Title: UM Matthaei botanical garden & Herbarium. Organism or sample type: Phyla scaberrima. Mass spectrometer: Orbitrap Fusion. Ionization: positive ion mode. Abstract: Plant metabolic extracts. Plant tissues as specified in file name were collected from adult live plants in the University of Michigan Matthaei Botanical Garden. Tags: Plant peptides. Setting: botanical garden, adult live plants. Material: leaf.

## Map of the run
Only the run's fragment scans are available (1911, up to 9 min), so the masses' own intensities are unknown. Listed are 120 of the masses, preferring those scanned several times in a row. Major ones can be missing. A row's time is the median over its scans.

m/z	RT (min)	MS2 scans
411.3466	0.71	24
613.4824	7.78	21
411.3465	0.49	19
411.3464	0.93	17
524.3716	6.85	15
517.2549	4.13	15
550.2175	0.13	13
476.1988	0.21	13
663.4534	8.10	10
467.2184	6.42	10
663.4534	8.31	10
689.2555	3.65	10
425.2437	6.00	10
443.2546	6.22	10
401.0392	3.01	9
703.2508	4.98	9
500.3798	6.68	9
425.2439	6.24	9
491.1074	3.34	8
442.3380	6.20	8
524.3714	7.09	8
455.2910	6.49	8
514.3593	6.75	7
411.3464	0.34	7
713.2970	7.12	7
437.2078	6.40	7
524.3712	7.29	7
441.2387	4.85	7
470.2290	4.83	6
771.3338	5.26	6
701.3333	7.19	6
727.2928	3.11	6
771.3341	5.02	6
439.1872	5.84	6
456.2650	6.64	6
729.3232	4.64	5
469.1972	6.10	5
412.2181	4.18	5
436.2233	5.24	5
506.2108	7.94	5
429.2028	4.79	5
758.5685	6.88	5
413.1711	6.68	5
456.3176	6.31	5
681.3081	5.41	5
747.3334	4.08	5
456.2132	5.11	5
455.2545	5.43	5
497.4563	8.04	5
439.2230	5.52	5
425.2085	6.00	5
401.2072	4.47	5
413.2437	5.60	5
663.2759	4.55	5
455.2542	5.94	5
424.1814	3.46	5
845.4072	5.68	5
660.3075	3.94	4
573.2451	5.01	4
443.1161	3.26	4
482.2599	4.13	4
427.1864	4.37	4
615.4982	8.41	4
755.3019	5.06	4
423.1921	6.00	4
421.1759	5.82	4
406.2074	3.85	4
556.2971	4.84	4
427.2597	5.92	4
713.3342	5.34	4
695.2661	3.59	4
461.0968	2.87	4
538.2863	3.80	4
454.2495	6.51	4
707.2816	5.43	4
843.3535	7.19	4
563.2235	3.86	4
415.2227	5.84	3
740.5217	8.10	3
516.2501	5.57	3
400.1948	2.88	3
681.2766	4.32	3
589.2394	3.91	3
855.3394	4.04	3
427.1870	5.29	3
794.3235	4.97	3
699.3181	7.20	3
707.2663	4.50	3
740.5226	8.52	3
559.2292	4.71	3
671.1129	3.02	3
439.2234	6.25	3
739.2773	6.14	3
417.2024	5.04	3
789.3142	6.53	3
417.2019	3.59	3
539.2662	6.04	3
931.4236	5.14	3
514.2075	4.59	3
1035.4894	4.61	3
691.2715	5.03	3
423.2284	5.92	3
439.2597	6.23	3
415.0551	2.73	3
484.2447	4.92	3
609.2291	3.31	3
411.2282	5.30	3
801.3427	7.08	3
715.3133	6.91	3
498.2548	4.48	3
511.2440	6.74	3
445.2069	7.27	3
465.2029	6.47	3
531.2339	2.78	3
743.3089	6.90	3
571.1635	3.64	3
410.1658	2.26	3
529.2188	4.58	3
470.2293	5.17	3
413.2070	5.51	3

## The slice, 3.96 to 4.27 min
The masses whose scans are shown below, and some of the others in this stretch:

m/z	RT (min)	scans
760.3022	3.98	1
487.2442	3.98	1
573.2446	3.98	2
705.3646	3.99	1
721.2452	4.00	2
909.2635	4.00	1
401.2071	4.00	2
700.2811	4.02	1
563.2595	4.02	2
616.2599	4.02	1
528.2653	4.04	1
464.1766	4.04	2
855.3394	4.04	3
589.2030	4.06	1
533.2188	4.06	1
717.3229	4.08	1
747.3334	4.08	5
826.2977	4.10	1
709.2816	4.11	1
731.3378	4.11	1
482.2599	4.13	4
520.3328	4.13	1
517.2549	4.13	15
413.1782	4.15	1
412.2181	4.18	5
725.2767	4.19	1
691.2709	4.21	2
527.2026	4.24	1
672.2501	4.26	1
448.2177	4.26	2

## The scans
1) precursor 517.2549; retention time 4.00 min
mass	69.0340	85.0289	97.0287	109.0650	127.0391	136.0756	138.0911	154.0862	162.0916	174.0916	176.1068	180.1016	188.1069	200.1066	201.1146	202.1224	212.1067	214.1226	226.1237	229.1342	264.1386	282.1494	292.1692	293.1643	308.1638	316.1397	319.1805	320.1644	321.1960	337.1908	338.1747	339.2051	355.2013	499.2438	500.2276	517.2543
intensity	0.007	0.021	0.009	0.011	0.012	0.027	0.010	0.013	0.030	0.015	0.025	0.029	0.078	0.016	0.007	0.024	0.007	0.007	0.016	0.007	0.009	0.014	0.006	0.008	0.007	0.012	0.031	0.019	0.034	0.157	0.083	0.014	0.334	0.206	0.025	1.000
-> Composition C27H37N2O8+; not identified further. (p = 0.99).
Peak formulas, by exact mass:
  m/z 85.0289 C4H5O2+
  m/z 136.0756 C8H10NO+
  m/z 162.0916 C10H12NO+
  m/z 174.0916 C11H12NO+
  m/z 176.1068 C11H14NO+
  m/z 180.1016 C10H14NO2+
  m/z 188.1069 C12H14NO+
  m/z 200.1066 C13H14NO+
  m/z 202.1224 C13H16NO+
  m/z 226.1237 C15H16NO+
  m/z 282.1494 C18H20NO2+
  m/z 319.1805 C21H23N2O+ loss of C6H14O7
  m/z 320.1644 C21H22NO2+ loss of C6H15NO6
  m/z 321.1960 C21H25N2O+ loss of C6H12O7
  m/z 337.1908 C21H25N2O2+ loss of C6H12O6
  m/z 338.1747 C21H24NO3+ loss of C6H13NO5
  m/z 355.2013 C21H27N2O3+ loss of C6H10O5
  m/z 499.2438 C27H35N2O7+ loss of H2O
  m/z 500.2276 C27H34NO8+ loss of NH3
  m/z 517.2543 C27H37N2O8+ (precursor)

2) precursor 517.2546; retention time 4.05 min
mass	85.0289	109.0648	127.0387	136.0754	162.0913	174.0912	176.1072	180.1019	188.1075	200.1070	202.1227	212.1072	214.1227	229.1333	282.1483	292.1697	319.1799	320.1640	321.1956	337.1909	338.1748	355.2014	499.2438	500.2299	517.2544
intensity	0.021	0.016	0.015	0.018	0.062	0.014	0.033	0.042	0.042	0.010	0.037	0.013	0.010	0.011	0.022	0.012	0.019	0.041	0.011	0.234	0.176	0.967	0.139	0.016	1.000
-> Composition C27H37N2O8+; not identified further. (p = 0.99).
Peak formulas, by exact mass:
  m/z 162.0913 C10H12NO+
  m/z 180.1019 C10H14NO2+
  m/z 188.1075 C12H14NO+
  m/z 320.1640 C21H22NO2+ loss of C6H15NO6
  m/z 337.1909 C21H25N2O2+ loss of C6H12O6
  m/z 338.1748 C21H24NO3+ loss of C6H13NO5
  m/z 355.2014 C21H27N2O3+ loss of C6H10O5
  m/z 499.2438 C27H35N2O7+ loss of H2O
  m/z 517.2544 C27H37N2O8+ (precursor)

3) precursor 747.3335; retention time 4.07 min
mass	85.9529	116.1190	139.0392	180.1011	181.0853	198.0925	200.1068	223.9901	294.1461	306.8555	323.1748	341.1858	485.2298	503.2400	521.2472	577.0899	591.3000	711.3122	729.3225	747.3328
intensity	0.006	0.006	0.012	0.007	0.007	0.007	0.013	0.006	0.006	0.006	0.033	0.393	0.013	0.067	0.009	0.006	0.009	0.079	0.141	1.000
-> Precursor loses H2O to 729.3225, 2 H2O to 711.3122. Formula: undetermined. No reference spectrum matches.

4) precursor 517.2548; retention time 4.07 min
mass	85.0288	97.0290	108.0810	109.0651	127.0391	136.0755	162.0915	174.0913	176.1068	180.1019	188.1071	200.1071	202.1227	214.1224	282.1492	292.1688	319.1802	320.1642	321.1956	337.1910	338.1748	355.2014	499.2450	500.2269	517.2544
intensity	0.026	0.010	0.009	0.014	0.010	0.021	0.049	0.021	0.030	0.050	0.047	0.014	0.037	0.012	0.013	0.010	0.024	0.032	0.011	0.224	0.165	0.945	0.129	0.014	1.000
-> Composition C27H37N2O8+; not identified further. (p = 0.99).
Peak formulas, by exact mass:
  m/z 162.0915 C10H12NO+
  m/z 180.1019 C10H14NO2+
  m/z 188.1071 C12H14NO+
  m/z 337.1910 C21H25N2O2+ loss of C6H12O6
  m/z 338.1748 C21H24NO3+ loss of C6H13NO5
  m/z 355.2014 C21H27N2O3+ loss of C6H10O5
  m/z 499.2450 C27H35N2O7+ loss of H2O
  m/z 517.2544 C27H37N2O8+ (precursor)

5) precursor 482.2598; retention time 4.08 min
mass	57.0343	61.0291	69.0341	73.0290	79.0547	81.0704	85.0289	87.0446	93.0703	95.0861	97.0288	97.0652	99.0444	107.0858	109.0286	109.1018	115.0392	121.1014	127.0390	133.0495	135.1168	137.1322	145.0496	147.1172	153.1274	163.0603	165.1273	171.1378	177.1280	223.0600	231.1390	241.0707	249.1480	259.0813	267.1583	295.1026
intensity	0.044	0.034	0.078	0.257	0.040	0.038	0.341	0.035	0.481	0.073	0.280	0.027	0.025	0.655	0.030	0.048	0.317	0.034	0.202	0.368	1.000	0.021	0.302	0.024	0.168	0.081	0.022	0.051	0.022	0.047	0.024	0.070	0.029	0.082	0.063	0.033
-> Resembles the [M+NH4]+ spectrum of [(1S,5R)-6,6-Dimethylbicyclo[3.1.1]hept-2-en-2-yl]methyl 6-O-alpha-L-arabinopyranosyl-beta-D-glucopyranoside (CC1(C)C2CC=C(COC3OC(COC4OCC(O)C(O)C4O)C(O)C(O)C3O)C1C2, m/z 464.2490); the precursor differs by +H2O. That gives C21H40NO11+. Treat the relationship as a lead only.
Peak formulas, by exact mass:
  m/z 57.0343 C3H5O+
  m/z 61.0291 C2H5O2+
  m/z 69.0341 C4H5O+
  m/z 73.0290 C3H5O2+
  m/z 79.0547 C6H7+
  m/z 85.0289 C4H5O2+
  m/z 87.0446 C4H7O2+
  m/z 93.0703 C7H9+
  m/z 97.0288 C5H5O2+
  m/z 97.0652 C6H9O+
  m/z 99.0444 C5H7O2+
  m/z 107.0858 C8H11+
  m/z 109.0286 C6H5O2+
  m/z 115.0392 C5H7O3+
  m/z 127.0390 C6H7O3+
  m/z 133.0495 C5H9O4+
  m/z 135.1168 C10H15+
  m/z 145.0496 C6H9O4+
  m/z 147.1172 C11H15+
  m/z 153.1274 C10H17O+
  m/z 163.0603 C6H11O5+
  m/z 165.1273 C11H17O+
  m/z 171.1378 C10H19O2+
  m/z 223.0600 C11H11O5+
  m/z 231.1390 C15H19O2+
  m/z 241.0707 C11H13O6+
  m/z 249.1480 C15H21O3+
  m/z 259.0813 C11H15O7+
  m/z 295.1026 C11H19O9+ loss of C10H21NO2

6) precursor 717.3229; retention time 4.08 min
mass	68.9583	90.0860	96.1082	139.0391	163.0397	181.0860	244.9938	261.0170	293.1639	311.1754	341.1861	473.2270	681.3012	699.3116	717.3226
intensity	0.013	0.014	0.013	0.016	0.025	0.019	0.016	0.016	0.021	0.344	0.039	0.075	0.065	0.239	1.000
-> Best ion formula, uncertain: C36H49N2O13+. Another ion of the same compound would help confirm this. (p = 0.67).
Peak formulas, by exact mass:
  m/z 139.0391 C7H7O3+
  m/z 163.0397 C9H7O3+
  m/z 181.0860 C10H13O3+
  m/z 244.9938 C8H5O9+
  m/z 311.1754 C19H23N2O2+
  m/z 341.1861 C20H25N2O3+
  m/z 473.2270 C22H35NO10+•
  m/z 681.3012 C36H45N2O11+ loss of 2 H2O
  m/z 699.3116 C36H47N2O12+ loss of H2O
  m/z 717.3226 C36H49N2O13+ (precursor)

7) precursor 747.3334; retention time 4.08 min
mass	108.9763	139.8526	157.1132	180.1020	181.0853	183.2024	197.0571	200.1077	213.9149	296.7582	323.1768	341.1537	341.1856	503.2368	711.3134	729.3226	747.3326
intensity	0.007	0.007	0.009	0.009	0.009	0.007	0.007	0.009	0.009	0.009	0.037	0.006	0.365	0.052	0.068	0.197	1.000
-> Precursor loses H2O to 729.3226, 2 H2O to 711.3134. Formula: undetermined. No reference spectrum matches.

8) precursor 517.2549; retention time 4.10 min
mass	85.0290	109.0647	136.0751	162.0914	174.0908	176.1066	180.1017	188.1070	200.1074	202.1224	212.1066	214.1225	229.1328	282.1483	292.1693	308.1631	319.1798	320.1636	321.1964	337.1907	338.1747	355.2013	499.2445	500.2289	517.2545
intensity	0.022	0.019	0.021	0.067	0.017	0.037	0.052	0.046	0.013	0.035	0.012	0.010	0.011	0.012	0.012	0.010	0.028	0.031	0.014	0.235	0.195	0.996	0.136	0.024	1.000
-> Ion C27H37N2O8+, likely [M+H]+ of C27H36N2O8; structure open. (p = 0.96).
Peak formulas, by exact mass:
  m/z 162.0914 C10H12NO+
  m/z 180.1017 C10H14NO2+
  m/z 188.1070 C12H14NO+
  m/z 337.1907 C21H25N2O2+ loss of C6H12O6
  m/z 338.1747 C21H24NO3+ loss of C6H13NO5
  m/z 355.2013 C21H27N2O3+ loss of C6H10O5
  m/z 499.2445 C27H35N2O7+ loss of H2O
  m/z 517.2545 C27H37N2O8+ (precursor)

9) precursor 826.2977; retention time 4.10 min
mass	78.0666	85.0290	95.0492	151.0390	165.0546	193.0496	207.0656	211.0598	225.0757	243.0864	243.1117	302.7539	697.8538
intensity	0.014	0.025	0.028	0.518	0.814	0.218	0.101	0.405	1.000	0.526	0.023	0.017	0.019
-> Best ion formula, uncertain: C34H52NO22+. (p = 0.66).
Peak formulas, by exact mass:
  m/z 151.0390 C8H7O3+
  m/z 165.0546 C9H9O3+
  m/z 193.0496 C10H9O4+
  m/z 207.0656 C11H11O4+
  m/z 211.0598 C10H11O5+
  m/z 225.0757 C11H13O5+
  m/z 243.0864 C11H15O6+

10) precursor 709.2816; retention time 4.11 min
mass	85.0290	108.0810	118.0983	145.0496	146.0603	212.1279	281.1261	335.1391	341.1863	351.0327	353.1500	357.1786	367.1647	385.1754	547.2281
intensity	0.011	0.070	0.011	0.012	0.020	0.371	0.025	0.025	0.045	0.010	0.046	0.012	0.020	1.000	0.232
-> Ion C33H45N2O15+, likely [M+H]+ of C33H44N2O15; structure open. (p = 0.77).
Peak formulas, by exact mass:
  m/z 108.0810 C7H10N+
  m/z 212.1279 C11H18NO3+
  m/z 341.1863 C20H25N2O3+
  m/z 353.1500 C20H21N2O4+
  m/z 385.1754 C21H25N2O5+
  m/z 547.2281 C27H35N2O10+ loss of C6H10O5

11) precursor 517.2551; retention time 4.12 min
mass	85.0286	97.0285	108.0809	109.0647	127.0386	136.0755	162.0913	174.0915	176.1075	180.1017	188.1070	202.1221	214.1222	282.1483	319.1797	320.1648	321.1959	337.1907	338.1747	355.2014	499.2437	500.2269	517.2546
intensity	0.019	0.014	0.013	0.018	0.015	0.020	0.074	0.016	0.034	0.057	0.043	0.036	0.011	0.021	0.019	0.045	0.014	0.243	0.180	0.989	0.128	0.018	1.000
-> Ion C27H37N2O8+, likely [M+H]+ of C27H36N2O8; structure open. (p = 0.96).
Peak formulas, by exact mass:
  m/z 162.0913 C10H12NO+
  m/z 180.1017 C10H14NO2+
  m/z 188.1070 C12H14NO+
  m/z 320.1648 C21H22NO2+ loss of C6H15NO6
  m/z 337.1907 C21H25N2O2+ loss of C6H12O6
  m/z 338.1747 C21H24NO3+ loss of C6H13NO5
  m/z 355.2014 C21H27N2O3+ loss of C6H10O5
  m/z 499.2437 C27H35N2O7+ loss of H2O
  m/z 517.2546 C27H37N2O8+ (precursor)

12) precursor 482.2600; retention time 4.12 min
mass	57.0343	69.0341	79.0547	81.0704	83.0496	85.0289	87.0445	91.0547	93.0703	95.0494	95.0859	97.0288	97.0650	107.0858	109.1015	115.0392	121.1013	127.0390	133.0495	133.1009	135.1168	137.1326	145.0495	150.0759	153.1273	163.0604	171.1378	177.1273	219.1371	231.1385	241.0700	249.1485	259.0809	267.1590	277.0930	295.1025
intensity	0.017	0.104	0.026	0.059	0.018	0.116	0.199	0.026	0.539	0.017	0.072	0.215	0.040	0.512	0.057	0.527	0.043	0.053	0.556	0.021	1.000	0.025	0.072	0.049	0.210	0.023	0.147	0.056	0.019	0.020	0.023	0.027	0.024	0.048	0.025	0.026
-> Ion C21H40NO11+, likely [M+NH4]+ of C21H36O11; structure open. (p = 0.98).
Peak formulas, by exact mass:
  m/z 69.0341 C4H5O+
  m/z 81.0704 C6H9+
  m/z 85.0289 C4H5O2+
  m/z 87.0445 C4H7O2+
  m/z 93.0703 C7H9+
  m/z 95.0859 C7H11+
  m/z 97.0288 C5H5O2+
  m/z 107.0858 C8H11+
  m/z 109.1015 C8H13+
  m/z 115.0392 C5H7O3+
  m/z 121.1013 C9H13+
  m/z 127.0390 C6H7O3+
  m/z 133.0495 C5H9O4+
  m/z 135.1168 C10H15+
  m/z 145.0495 C6H9O4+
  m/z 150.0759 C5H12NO4+
  m/z 153.1273 C10H17O+
  m/z 171.1378 C10H19O2+
  m/z 177.1273 C12H17O+

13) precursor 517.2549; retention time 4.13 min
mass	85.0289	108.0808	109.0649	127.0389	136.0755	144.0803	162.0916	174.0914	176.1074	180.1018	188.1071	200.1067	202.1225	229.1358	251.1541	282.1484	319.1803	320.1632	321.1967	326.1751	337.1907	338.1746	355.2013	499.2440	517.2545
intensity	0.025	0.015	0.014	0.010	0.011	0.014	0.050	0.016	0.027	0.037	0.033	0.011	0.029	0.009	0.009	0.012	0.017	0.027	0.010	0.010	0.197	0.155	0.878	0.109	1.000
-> Ion C27H37N2O8+, likely [M+H]+ of C27H36N2O8; structure open. (p = 0.96).
Peak formulas, by exact mass:
  m/z 162.0916 C10H12NO+
  m/z 180.1018 C10H14NO2+
  m/z 337.1907 C21H25N2O2+ loss of C6H12O6
  m/z 338.1746 C21H24NO3+ loss of C6H13NO5
  m/z 355.2013 C21H27N2O3+ loss of C6H10O5
  m/z 499.2440 C27H35N2O7+ loss of H2O
  m/z 517.2545 C27H37N2O8+ (precursor)

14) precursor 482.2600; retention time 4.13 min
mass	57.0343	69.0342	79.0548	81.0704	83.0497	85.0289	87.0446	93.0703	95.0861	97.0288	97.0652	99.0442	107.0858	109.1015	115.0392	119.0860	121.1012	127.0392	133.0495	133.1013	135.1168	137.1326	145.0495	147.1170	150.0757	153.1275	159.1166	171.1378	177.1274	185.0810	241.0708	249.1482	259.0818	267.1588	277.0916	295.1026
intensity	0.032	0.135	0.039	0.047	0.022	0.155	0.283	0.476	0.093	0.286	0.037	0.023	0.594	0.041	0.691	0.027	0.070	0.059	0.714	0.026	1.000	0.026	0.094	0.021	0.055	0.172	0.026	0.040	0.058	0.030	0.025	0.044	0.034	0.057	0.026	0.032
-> Ion C21H40NO11+, likely [M+NH4]+ of C21H36O11; structure open. (p = 0.97).
Peak formulas, by exact mass:
  m/z 69.0342 C4H5O+
  m/z 81.0704 C6H9+
  m/z 85.0289 C4H5O2+
  m/z 87.0446 C4H7O2+
  m/z 93.0703 C7H9+
  m/z 95.0861 C7H11+
  m/z 97.0288 C5H5O2+
  m/z 107.0858 C8H11+
  m/z 109.1015 C8H13+
  m/z 115.0392 C5H7O3+
  m/z 121.1012 C9H13+
  m/z 127.0392 C6H7O3+
  m/z 133.0495 C5H9O4+
  m/z 135.1168 C10H15+
  m/z 145.0495 C6H9O4+
  m/z 150.0757 C5H12NO4+
  m/z 153.1275 C10H17O+
  m/z 171.1378 C10H19O2+
  m/z 177.1274 C12H17O+
  m/z 249.1482 C15H21O3+

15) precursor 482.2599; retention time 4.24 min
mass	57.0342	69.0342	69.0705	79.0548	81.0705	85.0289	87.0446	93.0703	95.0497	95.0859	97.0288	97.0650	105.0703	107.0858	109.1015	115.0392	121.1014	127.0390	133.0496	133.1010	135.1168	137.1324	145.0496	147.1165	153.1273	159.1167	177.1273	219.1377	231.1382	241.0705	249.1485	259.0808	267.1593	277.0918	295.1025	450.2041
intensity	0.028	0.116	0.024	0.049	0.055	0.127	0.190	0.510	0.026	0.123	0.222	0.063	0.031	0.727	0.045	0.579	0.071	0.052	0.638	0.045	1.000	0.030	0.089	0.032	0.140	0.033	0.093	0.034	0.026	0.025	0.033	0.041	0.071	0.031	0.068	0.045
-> Ion C21H40NO11+, likely [M+NH4]+ of C21H36O11; structure open. (p = 0.98). Likely class: Prenol lipids.
Peak formulas, by exact mass:
  m/z 69.0342 C4H5O+
  m/z 79.0548 C6H7+
  m/z 81.0705 C6H9+
  m/z 85.0289 C4H5O2+
  m/z 87.0446 C4H7O2+
  m/z 93.0703 C7H9+
  m/z 95.0859 C7H11+
  m/z 97.0288 C5H5O2+
  m/z 97.0650 C6H9O+
  m/z 107.0858 C8H11+
  m/z 109.1015 C8H13+
  m/z 115.0392 C5H7O3+
  m/z 121.1014 C9H13+
  m/z 127.0390 C6H7O3+
  m/z 133.0496 C5H9O4+
  m/z 133.1010 C10H13+
  m/z 135.1168 C10H15+
  m/z 145.0496 C6H9O4+
  m/z 153.1273 C10H17O+
  m/z 177.1273 C12H17O+
  m/z 259.0808 C11H15O7+
  m/z 295.1025 C11H19O9+ loss of C10H21NO2

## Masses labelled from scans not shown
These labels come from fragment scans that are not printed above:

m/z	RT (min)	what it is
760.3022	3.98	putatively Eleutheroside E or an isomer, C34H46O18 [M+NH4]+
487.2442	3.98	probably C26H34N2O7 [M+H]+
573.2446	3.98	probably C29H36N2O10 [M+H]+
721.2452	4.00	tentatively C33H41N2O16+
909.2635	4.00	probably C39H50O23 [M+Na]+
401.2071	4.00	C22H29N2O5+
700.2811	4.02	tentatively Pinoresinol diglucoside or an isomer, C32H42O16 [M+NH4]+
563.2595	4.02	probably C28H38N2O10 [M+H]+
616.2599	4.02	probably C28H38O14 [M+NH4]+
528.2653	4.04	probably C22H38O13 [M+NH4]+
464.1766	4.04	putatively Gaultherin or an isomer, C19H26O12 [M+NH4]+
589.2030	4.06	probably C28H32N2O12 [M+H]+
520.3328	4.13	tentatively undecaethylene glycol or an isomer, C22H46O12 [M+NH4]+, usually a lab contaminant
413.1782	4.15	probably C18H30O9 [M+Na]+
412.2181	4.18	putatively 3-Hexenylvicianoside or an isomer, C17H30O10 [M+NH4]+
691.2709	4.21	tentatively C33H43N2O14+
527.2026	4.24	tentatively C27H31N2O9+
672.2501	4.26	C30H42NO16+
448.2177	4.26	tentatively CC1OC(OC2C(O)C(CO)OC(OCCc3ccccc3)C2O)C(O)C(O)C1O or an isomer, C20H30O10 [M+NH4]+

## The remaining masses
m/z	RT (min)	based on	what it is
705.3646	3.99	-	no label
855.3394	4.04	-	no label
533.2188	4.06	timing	probably [M+Na]+ of the molecule that gives 528.2653 (C22H38O13)
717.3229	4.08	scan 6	tentatively C36H49N2O13+
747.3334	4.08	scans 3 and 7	no label
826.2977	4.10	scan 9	tentatively C34H52NO22+
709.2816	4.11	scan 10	probably C33H44N2O15 [M+H]+
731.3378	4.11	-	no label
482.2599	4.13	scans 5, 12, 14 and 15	probably C21H36O11 [M+NH4]+
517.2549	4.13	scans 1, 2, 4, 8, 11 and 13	probably C27H36N2O8 [M+H]+
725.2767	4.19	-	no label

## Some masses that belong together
- At 4.04 min, 2 masses probably come from one molecule, C22H38O13: 528.2653 [M+NH4]+ and 533.2188 [M+Na]+.